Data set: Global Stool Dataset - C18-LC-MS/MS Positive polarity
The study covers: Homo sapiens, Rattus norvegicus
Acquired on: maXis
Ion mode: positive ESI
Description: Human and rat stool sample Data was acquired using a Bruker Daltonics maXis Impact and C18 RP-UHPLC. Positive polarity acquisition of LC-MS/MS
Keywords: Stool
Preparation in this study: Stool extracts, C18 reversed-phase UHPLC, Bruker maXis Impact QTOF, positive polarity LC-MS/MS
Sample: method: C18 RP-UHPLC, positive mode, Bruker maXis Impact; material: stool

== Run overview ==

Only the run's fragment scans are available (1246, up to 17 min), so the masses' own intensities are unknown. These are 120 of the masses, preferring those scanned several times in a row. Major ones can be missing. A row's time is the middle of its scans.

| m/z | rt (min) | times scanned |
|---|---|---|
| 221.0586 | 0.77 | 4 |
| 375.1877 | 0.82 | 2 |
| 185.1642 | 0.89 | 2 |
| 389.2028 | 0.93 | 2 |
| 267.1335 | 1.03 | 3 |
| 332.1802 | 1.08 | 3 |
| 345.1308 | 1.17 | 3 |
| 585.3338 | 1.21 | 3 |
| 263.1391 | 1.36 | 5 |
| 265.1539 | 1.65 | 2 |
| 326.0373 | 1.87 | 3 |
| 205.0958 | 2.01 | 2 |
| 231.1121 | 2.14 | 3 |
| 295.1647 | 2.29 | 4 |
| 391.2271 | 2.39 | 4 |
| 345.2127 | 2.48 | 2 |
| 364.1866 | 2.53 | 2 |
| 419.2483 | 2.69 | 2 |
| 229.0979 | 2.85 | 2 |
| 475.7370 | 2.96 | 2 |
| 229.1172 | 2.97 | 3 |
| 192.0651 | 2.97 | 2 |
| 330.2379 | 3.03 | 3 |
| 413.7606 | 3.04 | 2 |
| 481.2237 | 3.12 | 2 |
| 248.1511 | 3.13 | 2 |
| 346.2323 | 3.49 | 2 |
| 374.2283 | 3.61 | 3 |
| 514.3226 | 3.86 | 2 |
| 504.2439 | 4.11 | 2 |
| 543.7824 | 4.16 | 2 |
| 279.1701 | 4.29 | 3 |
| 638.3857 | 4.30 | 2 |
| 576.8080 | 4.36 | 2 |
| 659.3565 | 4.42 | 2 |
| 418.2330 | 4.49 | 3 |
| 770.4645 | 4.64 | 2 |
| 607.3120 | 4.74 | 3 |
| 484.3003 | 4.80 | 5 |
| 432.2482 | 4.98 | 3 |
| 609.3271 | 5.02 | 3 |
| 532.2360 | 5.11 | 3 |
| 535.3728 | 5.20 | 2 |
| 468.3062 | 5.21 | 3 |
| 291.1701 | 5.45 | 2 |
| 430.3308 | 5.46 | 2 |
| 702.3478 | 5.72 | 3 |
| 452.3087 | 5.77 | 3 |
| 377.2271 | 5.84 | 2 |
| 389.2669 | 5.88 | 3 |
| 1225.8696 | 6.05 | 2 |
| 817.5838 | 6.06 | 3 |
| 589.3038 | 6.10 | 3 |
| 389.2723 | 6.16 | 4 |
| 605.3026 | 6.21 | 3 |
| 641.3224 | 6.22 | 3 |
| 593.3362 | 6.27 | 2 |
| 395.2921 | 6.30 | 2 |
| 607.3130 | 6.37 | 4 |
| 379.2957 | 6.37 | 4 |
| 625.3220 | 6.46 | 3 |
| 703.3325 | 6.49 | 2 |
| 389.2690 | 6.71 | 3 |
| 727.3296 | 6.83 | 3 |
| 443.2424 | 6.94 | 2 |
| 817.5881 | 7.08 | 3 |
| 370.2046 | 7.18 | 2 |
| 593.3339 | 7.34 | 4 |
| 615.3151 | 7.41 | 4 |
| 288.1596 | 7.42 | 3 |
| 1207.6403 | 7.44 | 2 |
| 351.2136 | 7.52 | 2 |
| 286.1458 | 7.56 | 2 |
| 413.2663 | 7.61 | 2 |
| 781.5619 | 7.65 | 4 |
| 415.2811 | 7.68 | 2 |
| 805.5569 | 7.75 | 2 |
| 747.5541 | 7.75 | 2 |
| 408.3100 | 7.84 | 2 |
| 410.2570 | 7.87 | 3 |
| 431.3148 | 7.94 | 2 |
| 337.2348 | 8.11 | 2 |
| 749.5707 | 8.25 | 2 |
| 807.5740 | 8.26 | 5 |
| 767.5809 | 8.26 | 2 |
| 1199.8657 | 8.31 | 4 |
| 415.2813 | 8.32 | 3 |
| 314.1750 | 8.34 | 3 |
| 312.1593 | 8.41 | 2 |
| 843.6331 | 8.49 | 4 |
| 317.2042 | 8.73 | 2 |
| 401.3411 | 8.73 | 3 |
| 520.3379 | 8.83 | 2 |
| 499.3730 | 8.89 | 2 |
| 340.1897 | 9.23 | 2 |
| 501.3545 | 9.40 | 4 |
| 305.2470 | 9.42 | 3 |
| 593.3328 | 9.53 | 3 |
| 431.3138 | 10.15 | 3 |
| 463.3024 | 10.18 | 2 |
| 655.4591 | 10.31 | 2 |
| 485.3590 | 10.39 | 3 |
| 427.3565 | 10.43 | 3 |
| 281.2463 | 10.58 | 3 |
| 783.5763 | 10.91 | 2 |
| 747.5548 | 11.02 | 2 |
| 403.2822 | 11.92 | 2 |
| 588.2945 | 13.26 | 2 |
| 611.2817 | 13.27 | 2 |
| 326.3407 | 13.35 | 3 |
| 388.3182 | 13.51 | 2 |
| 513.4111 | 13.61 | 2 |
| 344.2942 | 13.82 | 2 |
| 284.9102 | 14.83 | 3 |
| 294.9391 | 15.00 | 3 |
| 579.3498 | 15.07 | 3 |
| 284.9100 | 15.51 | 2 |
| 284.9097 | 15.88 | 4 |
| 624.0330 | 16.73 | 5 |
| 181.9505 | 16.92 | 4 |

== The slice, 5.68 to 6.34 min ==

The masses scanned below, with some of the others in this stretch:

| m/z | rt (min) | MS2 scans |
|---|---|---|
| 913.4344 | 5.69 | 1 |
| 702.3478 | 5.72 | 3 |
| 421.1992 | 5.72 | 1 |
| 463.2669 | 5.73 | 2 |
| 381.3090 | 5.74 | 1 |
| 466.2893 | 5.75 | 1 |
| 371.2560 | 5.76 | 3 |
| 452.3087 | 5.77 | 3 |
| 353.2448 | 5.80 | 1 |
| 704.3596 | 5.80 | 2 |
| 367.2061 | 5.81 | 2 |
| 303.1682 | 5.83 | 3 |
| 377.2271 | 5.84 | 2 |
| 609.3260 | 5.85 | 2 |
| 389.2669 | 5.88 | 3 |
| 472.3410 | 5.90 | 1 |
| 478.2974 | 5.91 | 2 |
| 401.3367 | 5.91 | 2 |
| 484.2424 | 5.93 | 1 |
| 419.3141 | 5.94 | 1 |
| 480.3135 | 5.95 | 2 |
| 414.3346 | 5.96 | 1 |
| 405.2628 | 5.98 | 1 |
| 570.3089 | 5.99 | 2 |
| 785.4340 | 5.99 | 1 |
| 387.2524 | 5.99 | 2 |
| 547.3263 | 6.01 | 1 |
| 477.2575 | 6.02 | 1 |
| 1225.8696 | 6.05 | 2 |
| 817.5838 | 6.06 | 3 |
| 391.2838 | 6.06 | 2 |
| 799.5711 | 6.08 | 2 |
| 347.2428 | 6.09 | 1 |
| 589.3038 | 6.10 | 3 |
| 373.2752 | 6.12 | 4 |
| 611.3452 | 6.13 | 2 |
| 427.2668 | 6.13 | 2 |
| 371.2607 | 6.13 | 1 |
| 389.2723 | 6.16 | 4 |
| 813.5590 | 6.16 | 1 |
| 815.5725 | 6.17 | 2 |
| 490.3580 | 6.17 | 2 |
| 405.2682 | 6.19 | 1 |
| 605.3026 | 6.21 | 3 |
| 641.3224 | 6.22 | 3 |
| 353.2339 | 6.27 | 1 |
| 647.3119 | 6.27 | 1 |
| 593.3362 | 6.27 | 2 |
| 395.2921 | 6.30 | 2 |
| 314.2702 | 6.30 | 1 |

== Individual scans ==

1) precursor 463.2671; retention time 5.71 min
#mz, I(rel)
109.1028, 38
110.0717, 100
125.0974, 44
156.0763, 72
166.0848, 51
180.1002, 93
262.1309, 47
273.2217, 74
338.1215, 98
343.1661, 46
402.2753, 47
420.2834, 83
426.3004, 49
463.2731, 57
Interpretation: Formula: undetermined. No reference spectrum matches.

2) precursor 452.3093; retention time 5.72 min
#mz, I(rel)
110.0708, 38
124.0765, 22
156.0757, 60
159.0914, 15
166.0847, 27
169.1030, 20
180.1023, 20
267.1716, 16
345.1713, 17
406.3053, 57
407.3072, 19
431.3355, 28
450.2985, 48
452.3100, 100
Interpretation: Mass differences fit CH2O2 to 406.3053. C24H42N3O5+; most likely C24H41N3O5 as [M+H]+. No structure assigned. Class: Carboxylic acids and derivatives. This scan alone may not settle the call.
Ranked candidates for C24H41N3O5 [M+H]+: O=C(O)CCCCCCCCCCCCCCCCC(=O)NC(Cc1cnc[nH]1)C(=O)O (in silico) 0.10; O=C(CCCCCCCC1OC1CCCCCCCCO)NC(Cc1cnc[nH]1)C(=O)O (in silico) 0.03; none of these 0.87

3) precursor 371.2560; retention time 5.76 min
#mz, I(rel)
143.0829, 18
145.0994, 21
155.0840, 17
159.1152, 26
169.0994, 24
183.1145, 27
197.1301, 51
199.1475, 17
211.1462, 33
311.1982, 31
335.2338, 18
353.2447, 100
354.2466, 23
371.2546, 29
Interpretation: C24H35O3+; most likely C24H38O5 as [M+H-2H2O]+. No structure assigned. Class: Steroids and steroid derivatives.
Ranked candidates for C24H38O5 [M+H-2H2O]+: CC(CCC(=O)O)C1CCC2C3C(=CC(O)C12C)C1(C)CCC(O)CC1CC3O 0.18; none of these 0.82

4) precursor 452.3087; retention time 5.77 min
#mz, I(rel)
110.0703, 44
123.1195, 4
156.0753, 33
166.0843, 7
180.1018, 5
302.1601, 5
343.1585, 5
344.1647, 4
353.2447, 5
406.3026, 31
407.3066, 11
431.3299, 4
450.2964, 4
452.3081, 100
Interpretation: Mass differences fit CH2O2 to 406.3026. C24H42N3O5+; most likely C24H41N3O5 as [M+H]+. No structure assigned. Class: Carboxylic acids and derivatives. This scan alone may not settle the call.
Ranked candidates for C24H41N3O5 [M+H]+: O=C(O)CCCCCCCCCCCCCCCCC(=O)NC(Cc1cnc[nH]1)C(=O)O (in silico) 0.10; O=C(CCCCCCCC1OC1CCCCCCCCO)NC(Cc1cnc[nH]1)C(=O)O (in silico) 0.03; none of these 0.87

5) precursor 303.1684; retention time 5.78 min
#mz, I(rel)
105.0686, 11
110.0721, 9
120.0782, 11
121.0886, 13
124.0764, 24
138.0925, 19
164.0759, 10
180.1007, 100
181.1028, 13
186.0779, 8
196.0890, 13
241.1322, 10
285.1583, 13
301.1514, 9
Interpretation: Mass differences fit H2O to 285.1583. Ion formula probably C17H23N2O3+. This scan alone may not settle the call.

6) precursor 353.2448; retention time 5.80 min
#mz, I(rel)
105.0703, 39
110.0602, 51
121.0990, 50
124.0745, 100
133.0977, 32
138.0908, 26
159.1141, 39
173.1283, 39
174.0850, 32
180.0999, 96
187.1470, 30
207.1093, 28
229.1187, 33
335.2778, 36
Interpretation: Ion formula probably C24H33O2+. This scan alone may not settle the call. Much of the strong signal is not assigned to this ion.

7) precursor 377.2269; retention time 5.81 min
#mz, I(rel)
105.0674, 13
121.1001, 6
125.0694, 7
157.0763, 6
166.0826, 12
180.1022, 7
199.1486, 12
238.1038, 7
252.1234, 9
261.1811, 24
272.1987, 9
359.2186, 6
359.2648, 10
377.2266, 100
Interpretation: Formula: undetermined. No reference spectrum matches.

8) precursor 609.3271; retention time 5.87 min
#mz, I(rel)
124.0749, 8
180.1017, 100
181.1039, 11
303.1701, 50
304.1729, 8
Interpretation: C33H45N4O7+; most likely C33H44N4O7 as [M+H]+. No structure assigned. Class: Tetrapyrroles and derivatives.

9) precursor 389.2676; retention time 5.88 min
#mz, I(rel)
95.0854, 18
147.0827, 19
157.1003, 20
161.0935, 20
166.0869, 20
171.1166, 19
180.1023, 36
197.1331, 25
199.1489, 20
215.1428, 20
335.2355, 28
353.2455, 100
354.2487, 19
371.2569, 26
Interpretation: Mass differences fit H2O to 371.2569, 2 H2O to 353.2455, 3 H2O to 335.2355. C24H37O4+; most likely C24H36O4 as [M+H]+. No structure assigned. Class: Steroids and steroid derivatives.

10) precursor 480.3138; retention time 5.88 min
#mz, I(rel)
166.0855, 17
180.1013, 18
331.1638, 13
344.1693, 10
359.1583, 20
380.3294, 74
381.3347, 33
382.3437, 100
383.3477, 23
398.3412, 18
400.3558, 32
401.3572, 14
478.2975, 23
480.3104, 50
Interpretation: Mass differences fit SO3 to 400.3558. Ion formula probably C27H46NO4S+. This scan alone may not settle the call.

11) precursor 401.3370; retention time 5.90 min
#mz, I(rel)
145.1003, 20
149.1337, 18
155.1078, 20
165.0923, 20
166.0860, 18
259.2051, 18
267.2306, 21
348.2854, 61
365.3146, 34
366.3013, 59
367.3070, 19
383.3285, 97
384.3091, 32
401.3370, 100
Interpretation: Mass differences fit NH3 to 384.3091, H2O + NH3 to 366.3013, 2 H2O to 365.3146. Ion formula probably C22H45N2O4+.

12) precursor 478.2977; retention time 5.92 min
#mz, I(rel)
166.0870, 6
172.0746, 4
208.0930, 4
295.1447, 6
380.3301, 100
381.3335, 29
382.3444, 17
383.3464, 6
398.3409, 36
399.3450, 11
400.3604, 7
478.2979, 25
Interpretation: Mass differences fit SO3 to 398.3409. Ion formula probably C27H44NO4S+. Class: Steroids and steroid derivatives.

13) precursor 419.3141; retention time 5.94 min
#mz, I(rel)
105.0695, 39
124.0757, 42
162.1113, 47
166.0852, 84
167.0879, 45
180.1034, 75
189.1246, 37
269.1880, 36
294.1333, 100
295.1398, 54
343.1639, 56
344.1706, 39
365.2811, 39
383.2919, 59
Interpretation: Mass differences fit 2 H2O to 383.2919, 3 H2O to 365.2811. Ion formula probably C26H43O4+. Much of the strong signal is not assigned to this ion.

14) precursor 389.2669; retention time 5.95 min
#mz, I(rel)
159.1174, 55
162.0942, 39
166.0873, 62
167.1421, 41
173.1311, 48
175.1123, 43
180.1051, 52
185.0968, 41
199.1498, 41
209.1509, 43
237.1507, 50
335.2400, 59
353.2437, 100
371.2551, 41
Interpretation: Mass differences fit H2O to 371.2551, 2 H2O to 353.2437. Ion formula probably C24H37O4+.

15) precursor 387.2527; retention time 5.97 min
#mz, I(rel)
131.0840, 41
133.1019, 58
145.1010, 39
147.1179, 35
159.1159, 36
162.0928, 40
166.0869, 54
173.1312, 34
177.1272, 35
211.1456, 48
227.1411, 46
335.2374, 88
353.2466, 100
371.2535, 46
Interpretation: The ion is C24H35O4+.

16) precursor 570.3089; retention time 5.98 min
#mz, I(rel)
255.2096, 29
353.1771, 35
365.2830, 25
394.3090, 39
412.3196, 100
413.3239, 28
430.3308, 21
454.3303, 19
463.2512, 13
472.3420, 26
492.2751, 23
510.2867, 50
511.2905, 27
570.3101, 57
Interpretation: Mass differences fit C2H4O2 to 510.2867. C29H48NO8S+; most likely C29H47NO8S as [M+H]+. No structure assigned. Class: Steroids and steroid derivatives.

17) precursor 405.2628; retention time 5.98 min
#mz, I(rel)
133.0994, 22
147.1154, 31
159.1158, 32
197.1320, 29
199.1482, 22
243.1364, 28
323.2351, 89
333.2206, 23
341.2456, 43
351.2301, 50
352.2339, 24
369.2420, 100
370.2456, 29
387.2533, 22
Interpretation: Tentative: 3a-7,12-diketo-cholanic-acid (C24H36O5, [M+H]+), CC(CCC(=O)O)C1CCC2C3C(=O)CC4CC(O)CCC4(C)C3CC(=O)C12C, or a close isomer. (Lipids and lipid-like molecules > Steroids and steroid derivatives)

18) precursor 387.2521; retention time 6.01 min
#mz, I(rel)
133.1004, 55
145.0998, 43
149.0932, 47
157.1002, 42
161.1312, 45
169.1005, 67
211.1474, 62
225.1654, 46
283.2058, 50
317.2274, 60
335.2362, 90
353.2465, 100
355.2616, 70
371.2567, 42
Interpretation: Appears at about the same time as scan 17, and together they fit one molecule, C24H36O5, as [M+H]+ there and [M+H-H2O]+ here. That would make the ion C24H35O4+.

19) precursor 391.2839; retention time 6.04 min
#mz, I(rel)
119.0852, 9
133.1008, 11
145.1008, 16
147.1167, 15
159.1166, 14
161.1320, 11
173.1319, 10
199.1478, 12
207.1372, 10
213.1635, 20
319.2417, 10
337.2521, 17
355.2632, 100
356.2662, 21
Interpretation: [M+H-H2O]+ of cholic acid (C24H40O5); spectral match. CC(CCC(=O)O)C1CCC2C3C(O)CC4CC(O)CCC4(C)C3CC(O)C12C. (Steroids and steroid derivatives)

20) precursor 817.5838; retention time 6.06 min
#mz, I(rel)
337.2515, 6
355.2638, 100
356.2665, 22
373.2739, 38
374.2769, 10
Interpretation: The ion is C48H81O10+. Class: Steroids and steroid derivatives.

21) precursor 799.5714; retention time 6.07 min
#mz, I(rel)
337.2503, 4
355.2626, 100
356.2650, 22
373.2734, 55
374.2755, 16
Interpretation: The ion is C48H79O9+. This ion alone may not settle the call.

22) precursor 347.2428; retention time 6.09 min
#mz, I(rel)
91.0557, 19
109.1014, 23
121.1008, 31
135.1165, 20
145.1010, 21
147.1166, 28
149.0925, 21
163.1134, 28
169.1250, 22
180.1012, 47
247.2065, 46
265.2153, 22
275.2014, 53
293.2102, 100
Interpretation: Mass differences fit 3 H2O to 293.2102. Ion formula probably C18H35O6+.

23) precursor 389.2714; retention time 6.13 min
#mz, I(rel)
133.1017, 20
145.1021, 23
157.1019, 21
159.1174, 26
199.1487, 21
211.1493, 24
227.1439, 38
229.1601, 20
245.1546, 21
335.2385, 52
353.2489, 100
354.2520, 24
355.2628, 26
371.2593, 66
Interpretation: The ion is C24H37O4+. Class: Steroids and steroid derivatives.

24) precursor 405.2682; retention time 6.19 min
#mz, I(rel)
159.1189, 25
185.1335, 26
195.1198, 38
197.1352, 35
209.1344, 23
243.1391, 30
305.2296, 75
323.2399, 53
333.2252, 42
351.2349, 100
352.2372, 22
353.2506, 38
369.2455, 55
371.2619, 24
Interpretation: Mass differences fit 2 H2O to 369.2455, 3 H2O to 351.2349. Formula: undetermined. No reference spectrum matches.

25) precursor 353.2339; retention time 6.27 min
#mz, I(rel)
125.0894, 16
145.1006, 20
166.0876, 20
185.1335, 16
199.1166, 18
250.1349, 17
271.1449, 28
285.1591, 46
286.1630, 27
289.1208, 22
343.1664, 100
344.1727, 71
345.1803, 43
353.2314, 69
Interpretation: By mass alone: 145.1006 C11H13+. Formula: undetermined. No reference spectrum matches.

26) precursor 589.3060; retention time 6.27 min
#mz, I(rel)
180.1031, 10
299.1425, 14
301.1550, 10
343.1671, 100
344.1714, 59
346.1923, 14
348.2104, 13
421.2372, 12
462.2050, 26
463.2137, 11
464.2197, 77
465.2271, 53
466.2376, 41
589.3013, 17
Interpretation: C33H41N4O6+; most likely C33H40N4O6 as [M+H]+. No structure assigned. Class: Tetrapyrroles and derivatives.
Ranked candidates for C33H40N4O6 [M+H]+: C=CC1=C(C)C(CC2=NC(=Cc3[nH]c(CC4NC(=O)C(C)=C4CC)c(C)c3CCC(=O)O)C(CCC(=O)O)=C2C)NC1=O 0.48; none of these 0.52

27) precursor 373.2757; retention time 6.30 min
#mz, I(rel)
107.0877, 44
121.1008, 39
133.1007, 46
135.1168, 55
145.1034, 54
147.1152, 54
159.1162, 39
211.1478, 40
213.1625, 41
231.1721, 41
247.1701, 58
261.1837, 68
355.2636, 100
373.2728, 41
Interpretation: Ion formula probably C24H37O3+. Class: Steroids and steroid derivatives.

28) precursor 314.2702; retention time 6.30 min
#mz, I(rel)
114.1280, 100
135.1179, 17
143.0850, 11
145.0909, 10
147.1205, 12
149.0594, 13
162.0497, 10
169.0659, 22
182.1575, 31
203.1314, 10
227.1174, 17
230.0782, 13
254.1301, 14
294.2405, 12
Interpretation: Ion formula probably C18H36NO3+.

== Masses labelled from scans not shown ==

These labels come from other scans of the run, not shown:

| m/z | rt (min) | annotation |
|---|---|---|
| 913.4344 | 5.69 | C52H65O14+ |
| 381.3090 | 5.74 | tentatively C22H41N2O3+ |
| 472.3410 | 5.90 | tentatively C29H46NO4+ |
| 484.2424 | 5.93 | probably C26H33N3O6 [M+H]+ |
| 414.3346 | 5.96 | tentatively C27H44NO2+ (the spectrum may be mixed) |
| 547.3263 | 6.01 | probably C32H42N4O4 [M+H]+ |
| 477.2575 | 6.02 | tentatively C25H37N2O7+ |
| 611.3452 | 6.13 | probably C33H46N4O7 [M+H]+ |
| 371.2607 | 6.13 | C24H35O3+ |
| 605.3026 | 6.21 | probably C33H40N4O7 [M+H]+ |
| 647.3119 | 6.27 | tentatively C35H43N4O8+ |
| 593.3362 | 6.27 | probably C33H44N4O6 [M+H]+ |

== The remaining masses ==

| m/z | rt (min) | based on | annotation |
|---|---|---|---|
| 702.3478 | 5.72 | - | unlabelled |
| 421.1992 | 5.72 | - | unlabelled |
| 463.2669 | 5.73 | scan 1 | unlabelled |
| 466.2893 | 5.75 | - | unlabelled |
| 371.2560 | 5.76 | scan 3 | probably C24H38O5 [M+H-2H2O]+ |
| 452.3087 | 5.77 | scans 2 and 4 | probably C24H41N3O5 [M+H]+ |
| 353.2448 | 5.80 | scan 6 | tentatively C24H33O2+ (the spectrum may be mixed) |
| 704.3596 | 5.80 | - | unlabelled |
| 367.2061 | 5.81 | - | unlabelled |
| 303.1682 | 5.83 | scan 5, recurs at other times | tentatively C17H23N2O3+ (perhaps background, or a peak's tail) |
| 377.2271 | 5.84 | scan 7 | unlabelled |
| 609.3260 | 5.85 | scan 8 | probably C33H44N4O7 [M+H]+ |
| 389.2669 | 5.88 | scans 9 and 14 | probably C24H36O4 [M+H]+ |
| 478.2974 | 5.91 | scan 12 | tentatively C27H44NO4S+ |
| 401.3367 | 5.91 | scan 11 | tentatively C22H45N2O4+ |
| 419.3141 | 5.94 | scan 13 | tentatively C26H43O4+ (the spectrum may be mixed) |
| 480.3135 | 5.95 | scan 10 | tentatively C27H46NO4S+ |
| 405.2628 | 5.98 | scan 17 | tentatively 3a-7,12-diketo-cholanic-acid or an isomer, C24H36O5 [M+H]+ |
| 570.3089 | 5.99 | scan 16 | probably C29H47NO8S [M+H]+ |
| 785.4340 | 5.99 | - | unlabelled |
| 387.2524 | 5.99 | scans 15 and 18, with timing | probably [M+H-H2O]+ of the molecule that gives 405.2628 (tentatively 3a-7,12-diketo-cholanic-acid or an isomer) |
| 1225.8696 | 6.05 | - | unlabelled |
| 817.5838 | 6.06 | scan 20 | C48H81O10+ |
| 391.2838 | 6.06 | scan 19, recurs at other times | putatively cholic acid, C24H40O5 [M+H-H2O]+ (perhaps background, or a peak's tail) |
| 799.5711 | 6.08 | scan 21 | probably C48H79O9+ |
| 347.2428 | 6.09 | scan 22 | tentatively C18H35O6+ |
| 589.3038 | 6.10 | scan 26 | probably C33H40N4O6 [M+H]+ |
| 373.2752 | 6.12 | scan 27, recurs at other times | tentatively C24H37O3+ (perhaps background, or a peak's tail) |
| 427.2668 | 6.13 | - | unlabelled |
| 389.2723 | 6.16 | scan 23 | C24H37O4+ |
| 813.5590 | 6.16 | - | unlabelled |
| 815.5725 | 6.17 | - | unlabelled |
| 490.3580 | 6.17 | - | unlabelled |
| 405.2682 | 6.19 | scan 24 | unlabelled |
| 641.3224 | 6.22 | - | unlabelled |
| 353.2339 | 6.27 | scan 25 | unlabelled |
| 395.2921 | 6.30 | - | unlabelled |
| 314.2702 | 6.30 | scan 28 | tentatively C18H36NO3+ |

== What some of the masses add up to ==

- At 5.98 min, 2 masses probably come from one molecule, tentatively 3a-7,12-diketo-cholanic-acid or an isomer (C24H36O5): 405.2628 [M+H]+ and 387.2524 [M+H-H2O]+.